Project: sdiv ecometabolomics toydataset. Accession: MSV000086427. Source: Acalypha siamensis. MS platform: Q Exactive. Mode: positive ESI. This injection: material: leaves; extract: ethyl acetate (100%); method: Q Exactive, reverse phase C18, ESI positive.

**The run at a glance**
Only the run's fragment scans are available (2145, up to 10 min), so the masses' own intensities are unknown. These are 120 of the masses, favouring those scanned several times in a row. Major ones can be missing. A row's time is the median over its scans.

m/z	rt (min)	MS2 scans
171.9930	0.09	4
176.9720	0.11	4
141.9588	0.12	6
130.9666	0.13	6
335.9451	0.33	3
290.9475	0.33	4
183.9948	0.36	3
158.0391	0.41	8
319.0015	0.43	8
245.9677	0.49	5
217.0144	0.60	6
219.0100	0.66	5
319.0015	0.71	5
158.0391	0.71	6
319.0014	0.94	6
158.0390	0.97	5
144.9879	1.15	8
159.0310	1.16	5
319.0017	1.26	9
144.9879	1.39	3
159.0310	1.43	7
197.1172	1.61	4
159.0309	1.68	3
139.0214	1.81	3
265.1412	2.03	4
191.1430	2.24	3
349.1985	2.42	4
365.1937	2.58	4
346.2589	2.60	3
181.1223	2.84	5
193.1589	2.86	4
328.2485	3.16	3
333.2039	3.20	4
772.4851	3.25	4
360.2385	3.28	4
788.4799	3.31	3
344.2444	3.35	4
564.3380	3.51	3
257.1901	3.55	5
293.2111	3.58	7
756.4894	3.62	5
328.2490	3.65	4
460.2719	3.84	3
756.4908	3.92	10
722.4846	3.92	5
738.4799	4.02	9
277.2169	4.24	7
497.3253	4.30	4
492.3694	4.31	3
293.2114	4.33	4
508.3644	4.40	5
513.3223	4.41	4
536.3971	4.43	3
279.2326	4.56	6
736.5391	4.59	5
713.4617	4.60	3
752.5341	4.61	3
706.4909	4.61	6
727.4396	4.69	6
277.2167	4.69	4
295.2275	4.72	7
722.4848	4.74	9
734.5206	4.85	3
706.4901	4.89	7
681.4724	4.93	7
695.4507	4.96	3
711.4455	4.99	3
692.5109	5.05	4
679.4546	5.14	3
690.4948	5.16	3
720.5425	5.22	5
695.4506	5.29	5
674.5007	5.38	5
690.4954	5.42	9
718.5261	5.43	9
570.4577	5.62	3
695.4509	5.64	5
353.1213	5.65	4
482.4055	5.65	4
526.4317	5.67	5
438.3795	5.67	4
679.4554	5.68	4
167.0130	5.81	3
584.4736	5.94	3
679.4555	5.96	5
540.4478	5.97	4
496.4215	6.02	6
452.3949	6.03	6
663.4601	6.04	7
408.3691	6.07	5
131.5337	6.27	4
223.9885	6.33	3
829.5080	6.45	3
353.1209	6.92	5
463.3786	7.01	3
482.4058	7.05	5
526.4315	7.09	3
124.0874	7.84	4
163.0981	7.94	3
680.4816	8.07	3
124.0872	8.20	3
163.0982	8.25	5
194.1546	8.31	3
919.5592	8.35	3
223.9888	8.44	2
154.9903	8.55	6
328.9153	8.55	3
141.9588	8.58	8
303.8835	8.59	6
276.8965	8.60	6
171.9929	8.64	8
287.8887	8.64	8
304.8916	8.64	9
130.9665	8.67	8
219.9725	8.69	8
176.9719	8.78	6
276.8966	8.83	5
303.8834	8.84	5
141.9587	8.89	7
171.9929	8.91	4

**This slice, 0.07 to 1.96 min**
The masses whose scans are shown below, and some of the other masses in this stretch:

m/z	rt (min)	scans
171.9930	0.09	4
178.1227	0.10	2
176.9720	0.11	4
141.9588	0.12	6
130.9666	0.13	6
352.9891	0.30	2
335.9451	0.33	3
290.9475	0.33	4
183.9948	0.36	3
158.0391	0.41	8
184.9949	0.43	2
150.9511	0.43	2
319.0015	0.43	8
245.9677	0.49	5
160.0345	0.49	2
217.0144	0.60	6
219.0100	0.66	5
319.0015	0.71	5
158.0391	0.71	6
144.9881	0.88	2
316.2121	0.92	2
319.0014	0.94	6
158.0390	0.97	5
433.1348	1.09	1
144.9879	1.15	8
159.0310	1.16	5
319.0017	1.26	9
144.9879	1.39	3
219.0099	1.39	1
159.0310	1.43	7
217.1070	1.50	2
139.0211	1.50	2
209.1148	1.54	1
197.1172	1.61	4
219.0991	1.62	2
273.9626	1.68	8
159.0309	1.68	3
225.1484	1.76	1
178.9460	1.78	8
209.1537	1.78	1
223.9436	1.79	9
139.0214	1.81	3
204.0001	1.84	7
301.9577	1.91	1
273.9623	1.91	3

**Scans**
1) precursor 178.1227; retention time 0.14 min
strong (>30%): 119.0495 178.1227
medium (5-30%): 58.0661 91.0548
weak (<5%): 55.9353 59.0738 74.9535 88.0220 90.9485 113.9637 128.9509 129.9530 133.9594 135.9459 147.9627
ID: Composition C11H16NO+; not identified further. Confidence 1.00. Likely class: Benzene and substituted derivatives.
Peak assignments:
  178.1227 C11H16NO+ precursor
  119.0495 C8H7O+
  91.0548 C7H7+
  58.0661 C3H8N+
Structure candidates for C11H16NO [M]+, most likely first:
  0.34 (3-formylphenyl)methyl-trimethylazanium, C[N+](C)(C)Cc1cccc(C=O)c1
  0.27 (2-formylphenyl)methyl-trimethylazanium, C[N+](C)(C)Cc1ccccc1C=O
  0.16 trimethyl(phenacyl)azanium, C[N+](C)(C)CC(=O)c1ccccc1
  0.04 (4-formylphenyl)methyl-trimethylazanium, C[N+](C)(C)Cc1ccc(C=O)cc1
  0.19 not listed

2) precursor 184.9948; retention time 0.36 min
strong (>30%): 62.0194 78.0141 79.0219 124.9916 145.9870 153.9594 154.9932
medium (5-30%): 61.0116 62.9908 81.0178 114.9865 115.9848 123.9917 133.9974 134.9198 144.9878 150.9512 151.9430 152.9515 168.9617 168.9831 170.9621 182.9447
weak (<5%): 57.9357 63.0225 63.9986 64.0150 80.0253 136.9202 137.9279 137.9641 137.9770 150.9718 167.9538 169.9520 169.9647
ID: Formula candidates: C4H9O4S2+ 0.11. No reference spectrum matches.

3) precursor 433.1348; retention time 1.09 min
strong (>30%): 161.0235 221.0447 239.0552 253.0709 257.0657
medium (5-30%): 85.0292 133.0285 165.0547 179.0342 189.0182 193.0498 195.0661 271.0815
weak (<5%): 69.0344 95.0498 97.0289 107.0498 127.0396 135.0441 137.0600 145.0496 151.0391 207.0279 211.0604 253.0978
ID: Tentatively Griselinoside, COC(=O)C1=COC(OC2OC(CO)C(O)C(O)C2O)C2C(C(=O)OC)CC(=O)C12 or a related isomer (C18H24O12, [M+H]+). Confidence 0.65.
Peak assignments:
  271.0815 C12H15O7+
  257.0657 C11H13O7+
  253.0709 C12H13O6+
  239.0552 C11H11O6+
  221.0447 C11H9O5+
  195.0661 C10H11O4+
  193.0498 C10H9O4+
  179.0342 C9H7O4+
  165.0547 C9H9O3+
  161.0235 C9H5O3+
  151.0391 C8H7O3+
  133.0285 C8H5O2+
  85.0292 C4H5O2+

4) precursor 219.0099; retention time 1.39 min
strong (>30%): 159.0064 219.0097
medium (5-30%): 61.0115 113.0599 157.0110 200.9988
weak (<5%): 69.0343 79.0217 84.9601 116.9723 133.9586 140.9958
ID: Precursor loses H2O to 200.9988. Formula candidates: C6H8ClN4OS+ 0.09. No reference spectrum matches.

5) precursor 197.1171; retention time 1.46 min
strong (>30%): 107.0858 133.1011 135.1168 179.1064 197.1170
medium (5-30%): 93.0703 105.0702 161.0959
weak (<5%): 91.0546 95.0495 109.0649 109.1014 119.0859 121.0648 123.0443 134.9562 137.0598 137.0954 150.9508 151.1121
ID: [M+H]+ of Loliolide (C11H16O3); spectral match. C1C(O)CC(C)(C)C2=CC(=O)OC12C. Belongs to Organoheterocyclic compounds / Benzofurans.
Peak assignments:
  197.1170 C11H17O3+ precursor
  179.1064 C11H15O2+
  161.0959 C11H13O+
  151.1121 C10H15O+
  137.0598 C8H9O2+
  135.1168 C10H15+
  133.1011 C10H13+
  123.0443 C7H7O2+
  121.0648 C8H9O+
  119.0859 C9H11+
  109.1014 C8H13+
  109.0649 C7H9O+
  107.0858 C8H11+
  105.0702 C8H9+
  95.0495 C6H7O+
  93.0703 C7H9+
  91.0546 C7H7+

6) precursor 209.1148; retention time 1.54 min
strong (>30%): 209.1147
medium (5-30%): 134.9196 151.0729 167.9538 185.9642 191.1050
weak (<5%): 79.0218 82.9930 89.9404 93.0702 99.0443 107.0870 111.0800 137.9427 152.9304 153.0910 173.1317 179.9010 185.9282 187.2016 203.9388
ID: Composition C10H18NaO3+; not identified further. A better scan would help confirm this.

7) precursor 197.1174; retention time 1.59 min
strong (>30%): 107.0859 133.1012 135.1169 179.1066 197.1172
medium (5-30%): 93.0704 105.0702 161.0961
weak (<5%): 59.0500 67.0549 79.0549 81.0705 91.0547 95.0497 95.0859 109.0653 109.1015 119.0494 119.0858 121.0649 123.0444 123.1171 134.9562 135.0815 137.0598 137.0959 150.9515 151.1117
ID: Putatively Loliolide (C11H16O3, [M+H]+): CC1(C)CC(O)CC2(C)OC(=O)C=C12 Isomers are not excluded. Belongs to Benzofurans.
Peak assignments:
  197.1172 C11H17O3+ precursor
  179.1066 C11H15O2+
  161.0961 C11H13O+
  151.1117 C10H15O+
  137.0959 C9H13O+
  137.0598 C8H9O2+
  135.1169 C10H15+
  135.0815 C9H11O+
  133.1012 C10H13+
  123.1171 C9H15+
  123.0444 C7H7O2+
  121.0649 C8H9O+
  119.0858 C9H11+
  119.0494 C8H7O+
  109.1015 C8H13+
  109.0653 C7H9O+
  107.0859 C8H11+
  105.0702 C8H9+
  95.0859 C7H11+
  95.0497 C6H7O+
  93.0704 C7H9+
  91.0547 C7H7+
  81.0705 C6H9+
  79.0549 C6H7+

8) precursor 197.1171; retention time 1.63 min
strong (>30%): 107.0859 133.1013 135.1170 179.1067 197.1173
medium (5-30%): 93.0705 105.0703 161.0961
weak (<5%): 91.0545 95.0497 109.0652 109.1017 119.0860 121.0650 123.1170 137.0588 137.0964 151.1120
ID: [M+H]+, C11H16O3, CC1(C)CC(O)CC2(C)OC(=O)C=C12, Loliolide [level 2].
Peak assignments:
  197.1173 C11H17O3+ precursor
  179.1067 C11H15O2+
  161.0961 C11H13O+
  151.1120 C10H15O+
  137.0964 C9H13O+
  135.1170 C10H15+
  133.1013 C10H13+
  123.1170 C9H15+
  121.0650 C8H9O+
  119.0860 C9H11+
  109.1017 C8H13+
  109.0652 C7H9O+
  107.0859 C8H11+
  105.0703 C8H9+
  95.0497 C6H7O+
  93.0705 C7H9+
  91.0545 C7H7+

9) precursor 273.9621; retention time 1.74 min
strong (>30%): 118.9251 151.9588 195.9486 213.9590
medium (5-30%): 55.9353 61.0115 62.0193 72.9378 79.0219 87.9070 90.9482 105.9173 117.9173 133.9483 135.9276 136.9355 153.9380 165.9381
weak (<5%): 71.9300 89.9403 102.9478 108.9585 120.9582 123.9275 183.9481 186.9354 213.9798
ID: Likely inorganic or metal-containing ion. Confidence 0.80.

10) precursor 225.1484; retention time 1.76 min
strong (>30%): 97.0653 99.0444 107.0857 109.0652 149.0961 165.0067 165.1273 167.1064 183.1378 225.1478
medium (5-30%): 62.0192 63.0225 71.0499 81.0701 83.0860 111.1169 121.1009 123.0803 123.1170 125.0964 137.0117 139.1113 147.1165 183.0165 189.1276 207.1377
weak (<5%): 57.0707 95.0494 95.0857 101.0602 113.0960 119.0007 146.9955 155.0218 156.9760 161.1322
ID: C13H21O3+; most likely C13H20O3 as [M+H]+. No structure assigned. Confidence 0.82.
Peak assignments:
  225.1478 C13H21O3+ precursor
  207.1377 C13H19O2+
  189.1276 C13H17O+
  183.1378 C11H19O2+
  167.1064 C10H15O2+
  165.1273 C11H17O+
  161.1322 C12H17+
  149.0961 C10H13O+
  147.1165 C11H15+
  139.1113 C9H15O+
  125.0964 C8H13O+
  123.1170 C9H15+
  123.0803 C8H11O+
  121.1009 C9H13+
  111.1169 C8H15+
  109.0652 C7H9O+
  107.0857 C8H11+
  101.0602 C5H9O2+
  99.0444 C5H7O2+
  97.0653 C6H9O+
  95.0857 C7H11+
  95.0494 C6H7O+
  83.0860 C6H11+
  81.0701 C6H9+
  71.0499 C4H7O+
  63.0225 C5H3+
  57.0707 C4H9+

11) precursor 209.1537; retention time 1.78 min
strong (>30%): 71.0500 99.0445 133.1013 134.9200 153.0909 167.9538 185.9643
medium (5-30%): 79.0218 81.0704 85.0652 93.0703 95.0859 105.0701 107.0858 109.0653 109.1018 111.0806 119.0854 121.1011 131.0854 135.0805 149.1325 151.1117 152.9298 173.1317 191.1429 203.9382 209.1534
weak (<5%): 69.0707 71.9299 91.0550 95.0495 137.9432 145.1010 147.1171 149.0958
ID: C13H21O2+; most likely C13H20O2 as [M+H]+. No structure assigned. Confidence 0.75.
Peak assignments:
  209.1534 C13H21O2+ precursor
  191.1429 C13H19O+
  153.0909 C9H13O2+
  151.1117 C10H15O+
  149.1325 C11H17+
  149.0958 C10H13O+
  145.1010 C11H13+
  135.0805 C9H11O+
  133.1013 C10H13+
  131.0854 C10H11+
  121.1011 C9H13+
  119.0854 C9H11+
  111.0806 C7H11O+
  109.1018 C8H13+
  109.0653 C7H9O+
  107.0858 C8H11+
  105.0701 C8H9+
  99.0445 C5H7O2+
  95.0859 C7H11+
  93.0703 C7H9+
  85.0652 C5H9O+
  81.0704 C6H9+
  71.0500 C4H7O+

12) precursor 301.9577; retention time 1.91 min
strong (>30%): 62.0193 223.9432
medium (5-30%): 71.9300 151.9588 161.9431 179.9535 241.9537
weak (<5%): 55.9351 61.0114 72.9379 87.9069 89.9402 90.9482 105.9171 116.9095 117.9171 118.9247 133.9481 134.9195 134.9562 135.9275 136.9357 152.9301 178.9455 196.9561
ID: Likely inorganic or metal-containing ion. Confidence 0.80.

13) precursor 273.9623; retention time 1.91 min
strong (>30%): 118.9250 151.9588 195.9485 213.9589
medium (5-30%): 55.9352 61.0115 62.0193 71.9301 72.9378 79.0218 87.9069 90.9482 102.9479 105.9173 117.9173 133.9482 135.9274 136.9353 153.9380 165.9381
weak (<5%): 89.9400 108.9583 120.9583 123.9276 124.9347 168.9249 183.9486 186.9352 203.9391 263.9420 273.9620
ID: Likely inorganic or metal-containing ion. Confidence 0.80.

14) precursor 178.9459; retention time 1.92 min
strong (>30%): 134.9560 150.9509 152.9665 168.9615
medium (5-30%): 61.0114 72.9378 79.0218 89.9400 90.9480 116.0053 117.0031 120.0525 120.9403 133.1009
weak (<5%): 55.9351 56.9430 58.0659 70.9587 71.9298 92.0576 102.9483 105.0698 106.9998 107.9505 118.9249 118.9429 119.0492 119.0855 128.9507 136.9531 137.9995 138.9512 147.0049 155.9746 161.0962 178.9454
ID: Likely inorganic or metal-containing ion. Confidence 0.80.

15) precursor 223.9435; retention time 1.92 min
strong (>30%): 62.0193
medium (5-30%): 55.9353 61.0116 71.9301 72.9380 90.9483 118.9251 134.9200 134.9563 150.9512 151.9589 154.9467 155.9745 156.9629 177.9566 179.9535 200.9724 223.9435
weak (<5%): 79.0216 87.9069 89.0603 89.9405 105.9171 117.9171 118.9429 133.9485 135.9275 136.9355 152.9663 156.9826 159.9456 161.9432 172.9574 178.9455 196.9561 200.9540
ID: Likely inorganic or metal-containing ion. Confidence 0.80.

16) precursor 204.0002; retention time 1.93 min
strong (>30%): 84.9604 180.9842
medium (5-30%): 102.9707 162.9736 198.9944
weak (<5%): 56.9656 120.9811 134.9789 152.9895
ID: Likely inorganic or metal-containing ion. Confidence 0.80.

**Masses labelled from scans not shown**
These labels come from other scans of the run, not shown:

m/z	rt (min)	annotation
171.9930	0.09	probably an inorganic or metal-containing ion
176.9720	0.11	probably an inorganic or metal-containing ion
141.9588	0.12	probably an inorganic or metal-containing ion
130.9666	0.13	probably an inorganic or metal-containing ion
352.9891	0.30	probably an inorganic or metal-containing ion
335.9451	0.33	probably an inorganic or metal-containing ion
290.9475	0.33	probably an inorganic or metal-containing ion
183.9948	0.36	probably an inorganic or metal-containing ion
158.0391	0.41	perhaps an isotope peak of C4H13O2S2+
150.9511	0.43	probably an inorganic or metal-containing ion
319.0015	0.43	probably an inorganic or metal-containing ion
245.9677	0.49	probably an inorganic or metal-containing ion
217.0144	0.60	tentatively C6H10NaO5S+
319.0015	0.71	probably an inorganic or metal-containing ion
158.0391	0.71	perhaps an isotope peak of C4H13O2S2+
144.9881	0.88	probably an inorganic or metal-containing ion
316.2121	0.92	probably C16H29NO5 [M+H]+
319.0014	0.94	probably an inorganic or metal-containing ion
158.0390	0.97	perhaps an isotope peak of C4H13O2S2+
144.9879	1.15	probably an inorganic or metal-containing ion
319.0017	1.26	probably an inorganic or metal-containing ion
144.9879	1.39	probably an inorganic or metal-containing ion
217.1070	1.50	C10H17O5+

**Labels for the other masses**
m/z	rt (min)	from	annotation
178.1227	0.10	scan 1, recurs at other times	C11H16NO+ (perhaps background, or a peak's tail)
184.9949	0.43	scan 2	unknown
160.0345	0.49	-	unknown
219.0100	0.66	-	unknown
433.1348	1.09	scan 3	tentatively Griselinoside or an isomer, C18H24O12 [M+H]+
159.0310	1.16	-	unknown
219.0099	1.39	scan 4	unknown
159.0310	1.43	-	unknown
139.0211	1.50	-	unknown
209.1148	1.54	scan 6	probably C10H18NaO3+
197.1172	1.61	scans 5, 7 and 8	putatively Loliolide, C11H16O3 [M+H]+
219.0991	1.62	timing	probably [M+Na]+ of the molecule that gives 197.1172 (putatively Loliolide)
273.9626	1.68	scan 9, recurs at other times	probably an inorganic or metal-containing ion (perhaps background, or a peak's tail)
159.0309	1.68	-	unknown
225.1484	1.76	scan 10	probably C13H20O3 [M+H]+
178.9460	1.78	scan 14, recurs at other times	probably an inorganic or metal-containing ion (perhaps background, or a peak's tail)
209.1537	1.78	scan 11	probably C13H20O2 [M+H]+
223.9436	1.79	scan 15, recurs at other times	probably an inorganic or metal-containing ion (perhaps background, or a peak's tail)
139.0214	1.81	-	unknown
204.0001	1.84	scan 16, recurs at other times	probably an inorganic or metal-containing ion (perhaps background, or a peak's tail)
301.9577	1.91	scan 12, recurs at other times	probably an inorganic or metal-containing ion (perhaps background, or a peak's tail)
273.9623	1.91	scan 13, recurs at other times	probably an inorganic or metal-containing ion (perhaps background, or a peak's tail)

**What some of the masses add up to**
- At 1.61 min, 2 masses probably come from one molecule, putatively Loliolide (C11H16O3): 197.1172 [M+H]+ and 219.0991 [M+Na]+.